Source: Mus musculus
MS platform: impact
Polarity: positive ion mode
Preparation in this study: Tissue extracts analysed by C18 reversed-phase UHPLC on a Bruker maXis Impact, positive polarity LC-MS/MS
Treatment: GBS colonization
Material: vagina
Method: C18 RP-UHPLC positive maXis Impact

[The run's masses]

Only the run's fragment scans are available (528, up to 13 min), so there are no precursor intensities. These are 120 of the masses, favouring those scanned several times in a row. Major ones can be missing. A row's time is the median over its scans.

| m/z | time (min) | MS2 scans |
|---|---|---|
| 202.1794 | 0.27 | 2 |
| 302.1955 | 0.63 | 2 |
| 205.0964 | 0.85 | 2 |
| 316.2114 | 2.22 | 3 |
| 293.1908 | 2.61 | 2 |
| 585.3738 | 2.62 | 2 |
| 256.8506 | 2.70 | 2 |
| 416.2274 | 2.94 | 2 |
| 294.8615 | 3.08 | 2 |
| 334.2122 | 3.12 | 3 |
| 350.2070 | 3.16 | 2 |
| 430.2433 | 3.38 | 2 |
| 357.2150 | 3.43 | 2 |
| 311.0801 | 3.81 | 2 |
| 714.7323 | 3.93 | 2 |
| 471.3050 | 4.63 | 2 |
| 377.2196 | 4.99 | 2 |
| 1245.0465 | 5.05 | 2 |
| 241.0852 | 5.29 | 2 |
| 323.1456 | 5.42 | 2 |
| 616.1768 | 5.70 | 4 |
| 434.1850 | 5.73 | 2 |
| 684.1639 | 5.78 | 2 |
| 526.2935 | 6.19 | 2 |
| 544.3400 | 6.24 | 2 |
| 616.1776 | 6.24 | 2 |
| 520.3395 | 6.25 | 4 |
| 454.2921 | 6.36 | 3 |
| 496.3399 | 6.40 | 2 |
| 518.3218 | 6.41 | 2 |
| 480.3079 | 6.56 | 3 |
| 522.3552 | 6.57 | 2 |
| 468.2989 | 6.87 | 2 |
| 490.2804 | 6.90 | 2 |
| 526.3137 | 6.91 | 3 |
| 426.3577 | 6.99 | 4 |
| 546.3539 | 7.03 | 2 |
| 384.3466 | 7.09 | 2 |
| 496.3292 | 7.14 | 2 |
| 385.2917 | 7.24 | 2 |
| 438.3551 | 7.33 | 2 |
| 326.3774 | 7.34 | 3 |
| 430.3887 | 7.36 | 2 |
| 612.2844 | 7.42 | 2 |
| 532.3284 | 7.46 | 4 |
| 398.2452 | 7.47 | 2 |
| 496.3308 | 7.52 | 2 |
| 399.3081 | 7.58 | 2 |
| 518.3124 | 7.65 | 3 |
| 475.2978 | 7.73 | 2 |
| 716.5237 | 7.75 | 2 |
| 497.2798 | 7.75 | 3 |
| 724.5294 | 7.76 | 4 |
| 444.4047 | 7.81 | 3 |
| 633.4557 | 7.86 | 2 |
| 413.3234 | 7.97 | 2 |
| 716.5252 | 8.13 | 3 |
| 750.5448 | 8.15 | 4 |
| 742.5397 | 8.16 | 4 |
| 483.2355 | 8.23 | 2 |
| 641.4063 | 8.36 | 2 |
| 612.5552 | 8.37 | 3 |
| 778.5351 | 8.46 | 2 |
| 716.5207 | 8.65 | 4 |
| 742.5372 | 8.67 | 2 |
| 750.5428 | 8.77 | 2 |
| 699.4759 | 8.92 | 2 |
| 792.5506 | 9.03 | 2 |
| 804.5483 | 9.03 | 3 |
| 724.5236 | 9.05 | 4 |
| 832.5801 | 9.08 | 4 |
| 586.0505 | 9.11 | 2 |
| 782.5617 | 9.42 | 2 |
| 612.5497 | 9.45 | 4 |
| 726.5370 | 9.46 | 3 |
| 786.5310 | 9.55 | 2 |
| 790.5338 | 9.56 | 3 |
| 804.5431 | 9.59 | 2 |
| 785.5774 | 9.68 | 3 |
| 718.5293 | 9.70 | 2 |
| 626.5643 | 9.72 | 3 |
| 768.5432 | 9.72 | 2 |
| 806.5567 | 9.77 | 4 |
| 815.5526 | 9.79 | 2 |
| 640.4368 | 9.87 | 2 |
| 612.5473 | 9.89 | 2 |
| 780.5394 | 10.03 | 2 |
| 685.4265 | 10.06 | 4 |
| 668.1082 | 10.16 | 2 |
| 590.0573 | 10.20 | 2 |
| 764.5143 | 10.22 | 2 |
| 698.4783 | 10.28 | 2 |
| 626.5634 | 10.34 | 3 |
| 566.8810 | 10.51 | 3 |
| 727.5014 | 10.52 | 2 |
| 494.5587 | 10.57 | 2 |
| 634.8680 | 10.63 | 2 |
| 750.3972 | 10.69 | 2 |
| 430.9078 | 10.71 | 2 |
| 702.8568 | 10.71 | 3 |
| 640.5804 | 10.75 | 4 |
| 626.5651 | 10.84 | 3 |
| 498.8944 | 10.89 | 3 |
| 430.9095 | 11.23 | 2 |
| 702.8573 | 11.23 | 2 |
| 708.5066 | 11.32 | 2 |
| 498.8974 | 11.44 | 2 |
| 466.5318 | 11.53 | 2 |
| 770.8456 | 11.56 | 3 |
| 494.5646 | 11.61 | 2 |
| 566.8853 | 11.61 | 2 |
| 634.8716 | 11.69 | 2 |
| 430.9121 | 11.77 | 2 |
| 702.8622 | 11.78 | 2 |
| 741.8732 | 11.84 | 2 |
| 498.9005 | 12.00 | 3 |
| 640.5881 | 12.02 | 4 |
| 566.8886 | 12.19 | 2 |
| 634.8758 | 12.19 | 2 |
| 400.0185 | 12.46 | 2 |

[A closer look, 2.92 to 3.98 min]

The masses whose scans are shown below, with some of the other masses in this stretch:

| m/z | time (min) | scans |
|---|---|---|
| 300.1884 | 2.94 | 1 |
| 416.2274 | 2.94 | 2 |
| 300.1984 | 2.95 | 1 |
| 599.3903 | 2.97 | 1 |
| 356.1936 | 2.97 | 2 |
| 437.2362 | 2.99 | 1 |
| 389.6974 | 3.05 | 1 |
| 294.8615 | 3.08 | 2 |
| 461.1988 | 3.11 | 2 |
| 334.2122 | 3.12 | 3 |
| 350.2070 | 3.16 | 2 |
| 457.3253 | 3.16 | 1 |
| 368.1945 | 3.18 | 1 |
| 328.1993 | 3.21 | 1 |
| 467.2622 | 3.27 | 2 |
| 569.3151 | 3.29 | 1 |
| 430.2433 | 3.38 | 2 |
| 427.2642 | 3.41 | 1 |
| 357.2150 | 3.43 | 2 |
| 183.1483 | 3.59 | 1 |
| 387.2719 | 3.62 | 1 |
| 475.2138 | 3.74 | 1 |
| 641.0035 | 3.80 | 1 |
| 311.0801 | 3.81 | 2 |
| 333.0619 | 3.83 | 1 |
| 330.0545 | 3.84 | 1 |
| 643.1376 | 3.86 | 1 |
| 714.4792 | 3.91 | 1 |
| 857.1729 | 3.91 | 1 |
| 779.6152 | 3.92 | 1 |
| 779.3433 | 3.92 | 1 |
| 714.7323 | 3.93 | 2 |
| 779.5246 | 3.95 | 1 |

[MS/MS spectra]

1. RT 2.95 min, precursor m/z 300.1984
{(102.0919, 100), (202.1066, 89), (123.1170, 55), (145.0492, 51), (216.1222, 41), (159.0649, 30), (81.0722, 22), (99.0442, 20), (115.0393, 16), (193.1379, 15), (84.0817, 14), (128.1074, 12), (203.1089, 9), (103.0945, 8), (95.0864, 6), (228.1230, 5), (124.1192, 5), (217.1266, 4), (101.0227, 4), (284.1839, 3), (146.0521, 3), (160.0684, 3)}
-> Likely magnesium adduct ion: MgC12H31NO4Na+. (p = 0.56)

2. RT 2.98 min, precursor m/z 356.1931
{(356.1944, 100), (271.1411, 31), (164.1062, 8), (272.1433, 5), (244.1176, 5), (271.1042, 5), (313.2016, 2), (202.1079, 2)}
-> Ion C18H27N3NaO3+, likely [M+Na]+ of C18H27N3O3; structure open. Another ion of the same compound would help confirm this. (p = 0.85).
Fragment ions:
164.1062 C10H14NO+
244.1176 C12H17N2NaO2+•
271.1042 C13H16N2NaO3+
271.1411 C14H20N2NaO2+
356.1944 C18H27N3NaO3+ precursor

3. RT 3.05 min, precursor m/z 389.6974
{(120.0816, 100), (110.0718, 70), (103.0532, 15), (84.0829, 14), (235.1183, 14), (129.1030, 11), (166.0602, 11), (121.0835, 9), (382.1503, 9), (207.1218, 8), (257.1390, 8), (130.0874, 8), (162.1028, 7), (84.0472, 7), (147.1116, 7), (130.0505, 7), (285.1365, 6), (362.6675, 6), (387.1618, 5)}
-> Low-mass fragments fit 130.0874 C6H12NO2+, 130.0505 C5H8NO3+, 129.1030 C6H13N2O+, 120.0816 C8H10N+. Commonly read as 120.0816 (phenylalanine immonium), though other structures fit. No confident formula. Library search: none.

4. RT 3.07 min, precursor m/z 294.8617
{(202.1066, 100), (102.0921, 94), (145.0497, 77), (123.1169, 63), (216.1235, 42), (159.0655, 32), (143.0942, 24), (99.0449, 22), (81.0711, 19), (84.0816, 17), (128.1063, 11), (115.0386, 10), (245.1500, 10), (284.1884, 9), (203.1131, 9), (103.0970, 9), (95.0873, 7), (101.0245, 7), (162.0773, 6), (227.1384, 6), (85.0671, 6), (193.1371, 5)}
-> Low-mass fragments fit 84.0816 C5H10N+. Commonly read as 84.0816 (lysine or pipecolate immonium), though other structures fit. No confident formula. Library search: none.

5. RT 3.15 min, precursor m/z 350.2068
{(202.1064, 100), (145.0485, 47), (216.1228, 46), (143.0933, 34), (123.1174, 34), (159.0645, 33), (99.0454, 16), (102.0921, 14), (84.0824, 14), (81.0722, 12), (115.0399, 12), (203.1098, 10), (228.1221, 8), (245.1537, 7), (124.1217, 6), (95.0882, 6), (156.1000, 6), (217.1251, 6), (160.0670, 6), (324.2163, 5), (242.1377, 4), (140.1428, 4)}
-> Ion C18H28N3O4+, likely [M+H]+ of C18H27N3O4; structure open. A better scan would help confirm this. (p = 0.73).
Possible structures for C18H27N3O4 [M+H]+ (probability):
Leu-Ala-Phe, CC(C)CC(N)C(=O)NC(C)C(=O)NC(Cc1ccccc1)C(=O)O, p=0.06
Phe-Ala-Ile, CCC(C)C(NC(=O)C(C)NC(=O)C(N)Cc1ccccc1)C(=O)O, p=0.06
Phe-Ile-Ala, CCC(C)C(NC(=O)C(N)Cc1ccccc1)C(=O)NC(C)C(=O)O, p=0.04
Ala-Phe-Leu, CC(C)CC(NC(=O)C(Cc1ccccc1)NC(=O)C(C)N)C(=O)O, p=0.04
Phe-Leu-Ala, CC(C)CC(NC(=O)C(N)Cc1ccccc1)C(=O)NC(C)C(=O)O, p=0.04
not listed, p=0.76
Fragment ions:
102.0921 C5H12NO+
115.0399 C5H7O3+
123.1174 C9H15+
159.0645 C7H11O4+
216.1228 C10H18NO4+
228.1221 C11H18NO4+
242.1377 C12H20NO4+
245.1537 C16H21O2+

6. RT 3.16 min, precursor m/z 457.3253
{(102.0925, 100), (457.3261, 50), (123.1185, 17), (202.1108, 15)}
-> Tentative composition C24H45N2O6+. A better scan would help confirm this. (p = 0.77).
Possible structures for C24H44N2O6 [M+H]+ (probability):
bis[1-(2-hydroxyethyl)-2,2,6,6-tetramethylpiperidin-4-yl], CC1(C)CC(OC(=O)C(=O)OC2CC(C)(C)N(CCO)C(C)(C)C2)CC(C)(C)N1CCO, p=0.25
CCON1C(C)(C)CC(OC(=O)CCC(=O)OC2CC(C)(C)N(O)C(C)(C)C2)CC1(C)C, p=0.06
CC1(C)CC(C(=O)OOC(=O)C2CC(C)(C)N(CCO)C(C)(C)C2)CC(C)(C)N1CCO, p=0.04
not listed, p=0.65
Fragment ions:
102.0925 C5H12NO+
202.1108 C12H14N2O+•
457.3261 C24H45N2O6+ precursor

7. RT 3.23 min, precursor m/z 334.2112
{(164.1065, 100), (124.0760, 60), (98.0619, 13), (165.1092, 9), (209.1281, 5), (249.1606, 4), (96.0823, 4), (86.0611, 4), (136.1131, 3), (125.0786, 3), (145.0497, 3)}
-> Ion C18H28N3O3+, likely [M+H]+ of C18H27N3O3; structure open. (p = 0.90).
Possible structures for C18H27N3O3 [M+H]+ (probability):
O=C1CCCN1C=CCC(CCN1CCCC1=O)N1CCCC1=O (in silico), p=0.07
O=C1CCCN1C1CC(N2CCCC2=O)CC(N2CCCC2=O)C1 (in silico), p=0.03
not listed, p=0.90
Fragment ions:
124.0760 C7H10NO+
164.1065 C10H14NO+
209.1281 C11H17N2O2+

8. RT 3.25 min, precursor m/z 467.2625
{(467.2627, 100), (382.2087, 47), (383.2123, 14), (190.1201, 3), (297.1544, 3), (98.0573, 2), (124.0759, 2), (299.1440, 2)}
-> Tentative composition C24H36N4NaO4+. (p = 0.56).
Possible structures for C24H36N4O4 [M+Na]+ (probability):
CCCNC(=O)N(C)CC1Oc2ncc(C3=CCCC3)cc2C(=O)N(C(C)CO)CC1C, p=0.07
CC(C)NC(=O)N1CCC(CC(=O)O)C(CCN2CC3CC(C2)c2cccc(=O)n2C3)C1, p=0.04
not listed, p=0.89
Fragment ions:
98.0573 C3H9NNaO+
124.0759 C7H10NO+
190.1201 C10H17NNaO+
299.1440 C22H19O+
382.2087 C20H29N3NaO3+
467.2627 C24H36N4NaO4+ precursor

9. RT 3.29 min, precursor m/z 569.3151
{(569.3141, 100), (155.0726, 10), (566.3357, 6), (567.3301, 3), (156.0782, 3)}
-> Composition C24H50NaO13+; not identified further. Another ion of the same compound would help confirm this.

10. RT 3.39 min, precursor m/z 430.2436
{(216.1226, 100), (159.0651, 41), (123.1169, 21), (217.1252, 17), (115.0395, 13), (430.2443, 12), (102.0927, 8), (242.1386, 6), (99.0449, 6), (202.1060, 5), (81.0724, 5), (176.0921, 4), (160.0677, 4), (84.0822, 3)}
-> Likely COC(=O)CCC(=O)OCCN1C(C)(C)CC(OC(=O)CCC(=O)OC)CC1(C)C (C21H35NO8, [M+H]+). (p = 0.78). Class: Carboxylic acids and derivatives.
Possible structures for C21H35NO8 [M+H]+ (probability):
COC(=O)CCC(=O)OCCN1C(C)(C)CC(OC(=O)CCC(=O)OC)CC1(C)C, p=0.78
not listed, p=0.22
Fragment ions:
99.0449 C5H7O2+
115.0395 C5H7O3+
123.1169 C9H15+
159.0651 C7H11O4+
216.1226 C10H18NO4+
242.1386 C12H20NO4+
430.2443 C21H36NO8+ precursor

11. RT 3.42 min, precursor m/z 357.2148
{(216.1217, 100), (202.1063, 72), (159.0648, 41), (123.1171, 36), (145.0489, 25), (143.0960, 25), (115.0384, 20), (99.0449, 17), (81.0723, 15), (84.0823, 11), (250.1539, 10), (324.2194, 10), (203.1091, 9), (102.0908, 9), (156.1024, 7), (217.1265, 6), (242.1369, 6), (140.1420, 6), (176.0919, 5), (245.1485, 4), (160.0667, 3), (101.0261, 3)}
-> Likely magnesium adduct ion: MgC17H34N2O2Cl+. (p = 0.51)

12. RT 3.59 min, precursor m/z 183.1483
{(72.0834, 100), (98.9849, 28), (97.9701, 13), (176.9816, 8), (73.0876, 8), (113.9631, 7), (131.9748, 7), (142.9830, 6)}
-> Tentative composition C10H19N2O+. A better scan would help confirm this. Much of the strong signal is not assigned to this ion.

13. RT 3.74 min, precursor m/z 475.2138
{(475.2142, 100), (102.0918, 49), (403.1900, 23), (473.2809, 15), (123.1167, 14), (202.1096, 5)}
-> Low-mass fragments fit 123.1167 C9H15+, 102.0918 C5H12NO+. No confident formula. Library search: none.

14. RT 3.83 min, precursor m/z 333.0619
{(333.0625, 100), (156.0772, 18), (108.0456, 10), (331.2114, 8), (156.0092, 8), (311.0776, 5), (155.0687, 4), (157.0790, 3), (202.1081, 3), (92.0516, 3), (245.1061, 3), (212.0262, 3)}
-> Ion C12H14N4NaO4S+, likely [M+Na]+ of C12H14N4O4S; structure open. (p = 0.94). Class: Benzene and substituted derivatives.
Fragment ions:
108.0456 C6H6NO+
156.0772 C6H10N3O2+
212.0262 C9H7N3NaS+
333.0625 C12H14N4NaO4S+ precursor

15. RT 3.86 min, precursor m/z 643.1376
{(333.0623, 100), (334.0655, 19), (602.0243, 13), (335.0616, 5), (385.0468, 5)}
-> Elutes with scan 14, and the two masses fit one molecule, C12H14N4O4S, as [M+Na]+ there and [2M+Na]+ here. That would make the ion C24H28N8NaO8S2+.

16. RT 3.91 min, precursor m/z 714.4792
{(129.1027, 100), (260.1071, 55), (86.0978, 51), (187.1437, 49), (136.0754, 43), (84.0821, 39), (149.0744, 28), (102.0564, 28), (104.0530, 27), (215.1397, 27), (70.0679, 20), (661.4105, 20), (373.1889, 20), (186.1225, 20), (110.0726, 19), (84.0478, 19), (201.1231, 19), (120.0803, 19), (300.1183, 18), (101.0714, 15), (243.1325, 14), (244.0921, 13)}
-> Low-mass fragments fit 129.1027 C6H13N2O+, 120.0803 C8H10N+, 101.0714 C4H9N2O+. Commonly read as 120.0803 (phenylalanine immonium), though other structures fit. No confident formula. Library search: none.

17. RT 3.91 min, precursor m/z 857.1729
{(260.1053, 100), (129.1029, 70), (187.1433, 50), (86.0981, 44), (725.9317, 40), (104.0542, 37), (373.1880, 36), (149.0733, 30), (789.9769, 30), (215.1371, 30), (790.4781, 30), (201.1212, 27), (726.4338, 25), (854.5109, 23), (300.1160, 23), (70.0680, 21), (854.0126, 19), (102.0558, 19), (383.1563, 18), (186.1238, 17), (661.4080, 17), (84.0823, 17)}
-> Low-mass fragments fit 129.1029 C6H13N2O+, 102.0558 C4H8NO2+. No confident formula. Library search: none.

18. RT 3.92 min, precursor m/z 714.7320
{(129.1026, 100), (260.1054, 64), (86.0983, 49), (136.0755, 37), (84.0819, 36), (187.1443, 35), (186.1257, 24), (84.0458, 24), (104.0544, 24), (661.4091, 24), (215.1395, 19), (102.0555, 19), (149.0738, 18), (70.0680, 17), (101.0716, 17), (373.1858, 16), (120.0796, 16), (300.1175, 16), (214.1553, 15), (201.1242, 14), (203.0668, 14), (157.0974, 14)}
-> Low-mass fragments fit 102.0555 C4H8NO2+, 101.0716 C4H9N2O+. No confident formula. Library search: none.

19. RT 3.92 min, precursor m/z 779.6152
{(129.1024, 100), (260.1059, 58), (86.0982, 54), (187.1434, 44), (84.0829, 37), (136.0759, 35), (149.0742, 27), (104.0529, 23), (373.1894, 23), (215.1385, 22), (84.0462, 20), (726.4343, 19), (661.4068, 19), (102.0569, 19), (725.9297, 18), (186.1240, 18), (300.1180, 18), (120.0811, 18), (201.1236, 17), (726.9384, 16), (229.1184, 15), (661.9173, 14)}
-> Low-mass fragments fit 120.0811 C8H10N+. Commonly read as 120.0811 (phenylalanine immonium), though other structures fit. No confident formula. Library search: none.

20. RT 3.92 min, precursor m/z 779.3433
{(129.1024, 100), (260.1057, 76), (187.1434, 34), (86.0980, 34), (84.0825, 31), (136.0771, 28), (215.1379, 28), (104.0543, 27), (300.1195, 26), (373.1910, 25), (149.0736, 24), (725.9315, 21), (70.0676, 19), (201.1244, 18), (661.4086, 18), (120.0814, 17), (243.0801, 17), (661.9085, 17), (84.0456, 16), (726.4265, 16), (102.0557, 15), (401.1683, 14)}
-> Low-mass fragments fit 120.0814 C8H10N+, 102.0557 C4H8NO2+. Commonly read as 120.0814 (phenylalanine immonium), though other structures fit. No confident formula. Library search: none.

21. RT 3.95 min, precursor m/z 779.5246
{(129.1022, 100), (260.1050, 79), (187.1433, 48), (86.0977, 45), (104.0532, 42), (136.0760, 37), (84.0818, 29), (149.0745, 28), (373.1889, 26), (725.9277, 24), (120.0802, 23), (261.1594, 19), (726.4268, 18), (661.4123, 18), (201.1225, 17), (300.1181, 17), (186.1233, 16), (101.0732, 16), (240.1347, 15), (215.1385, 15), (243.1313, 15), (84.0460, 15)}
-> Low-mass fragments fit 120.0802 C8H10N+, 84.0818 C5H10N+. Commonly read as 120.0802 (phenylalanine immonium), 84.0818 (lysine or pipecolate immonium), though other structures fit. No confident formula. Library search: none.

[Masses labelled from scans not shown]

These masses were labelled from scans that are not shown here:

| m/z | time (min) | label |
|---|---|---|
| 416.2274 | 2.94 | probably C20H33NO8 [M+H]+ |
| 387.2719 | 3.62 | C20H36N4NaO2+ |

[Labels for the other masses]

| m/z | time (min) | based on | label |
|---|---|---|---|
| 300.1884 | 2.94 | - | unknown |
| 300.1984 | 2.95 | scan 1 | probably a magnesium adduct ion |
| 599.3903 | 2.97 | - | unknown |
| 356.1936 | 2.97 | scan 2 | probably C18H27N3O3 [M+Na]+ |
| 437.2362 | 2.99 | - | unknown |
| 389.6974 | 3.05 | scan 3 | unknown |
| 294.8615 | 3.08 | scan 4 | unknown |
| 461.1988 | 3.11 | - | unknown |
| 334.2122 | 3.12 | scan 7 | probably C18H27N3O3 [M+H]+ |
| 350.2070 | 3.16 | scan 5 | probably C18H27N3O4 [M+H]+ |
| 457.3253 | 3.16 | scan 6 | tentatively C24H45N2O6+ |
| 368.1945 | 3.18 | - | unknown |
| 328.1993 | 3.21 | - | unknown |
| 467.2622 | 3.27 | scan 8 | tentatively C24H36N4NaO4+ |
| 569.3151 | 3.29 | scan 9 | probably C24H50NaO13+ |
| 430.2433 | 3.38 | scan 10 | likely COC(=O)CCC(=O)OCCN1C(C)(C)CC(OC(=O)CCC(=O)OC)CC1(C)C, C21H35NO8 [M+H]+, usually a lab contaminant |
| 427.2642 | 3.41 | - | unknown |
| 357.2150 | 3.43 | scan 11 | probably a magnesium adduct ion |
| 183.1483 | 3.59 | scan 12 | tentatively C10H19N2O+ (the spectrum may be mixed) |
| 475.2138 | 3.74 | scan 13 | unknown |
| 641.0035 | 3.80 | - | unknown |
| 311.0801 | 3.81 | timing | probably [M+H]+ of the molecule that gives 333.0619 (C12H14N4O4S) |
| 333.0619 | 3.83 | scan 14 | probably C12H14N4O4S [M+Na]+ |
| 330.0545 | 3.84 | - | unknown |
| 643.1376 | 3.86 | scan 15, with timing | probably [2M+Na]+ of the molecule that gives 333.0619 (C12H14N4O4S) |
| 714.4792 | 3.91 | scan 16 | unknown |
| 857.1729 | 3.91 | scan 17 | unknown |
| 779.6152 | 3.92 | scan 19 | unknown |
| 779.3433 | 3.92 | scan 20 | unknown |
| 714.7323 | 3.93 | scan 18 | unknown |
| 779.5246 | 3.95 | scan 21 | unknown |

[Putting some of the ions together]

- At 3.83 min, 3 masses probably come from one molecule, C12H14N4O4S: 333.0619 [M+Na]+, 311.0801 [M+H]+ and 643.1376 [2M+Na]+.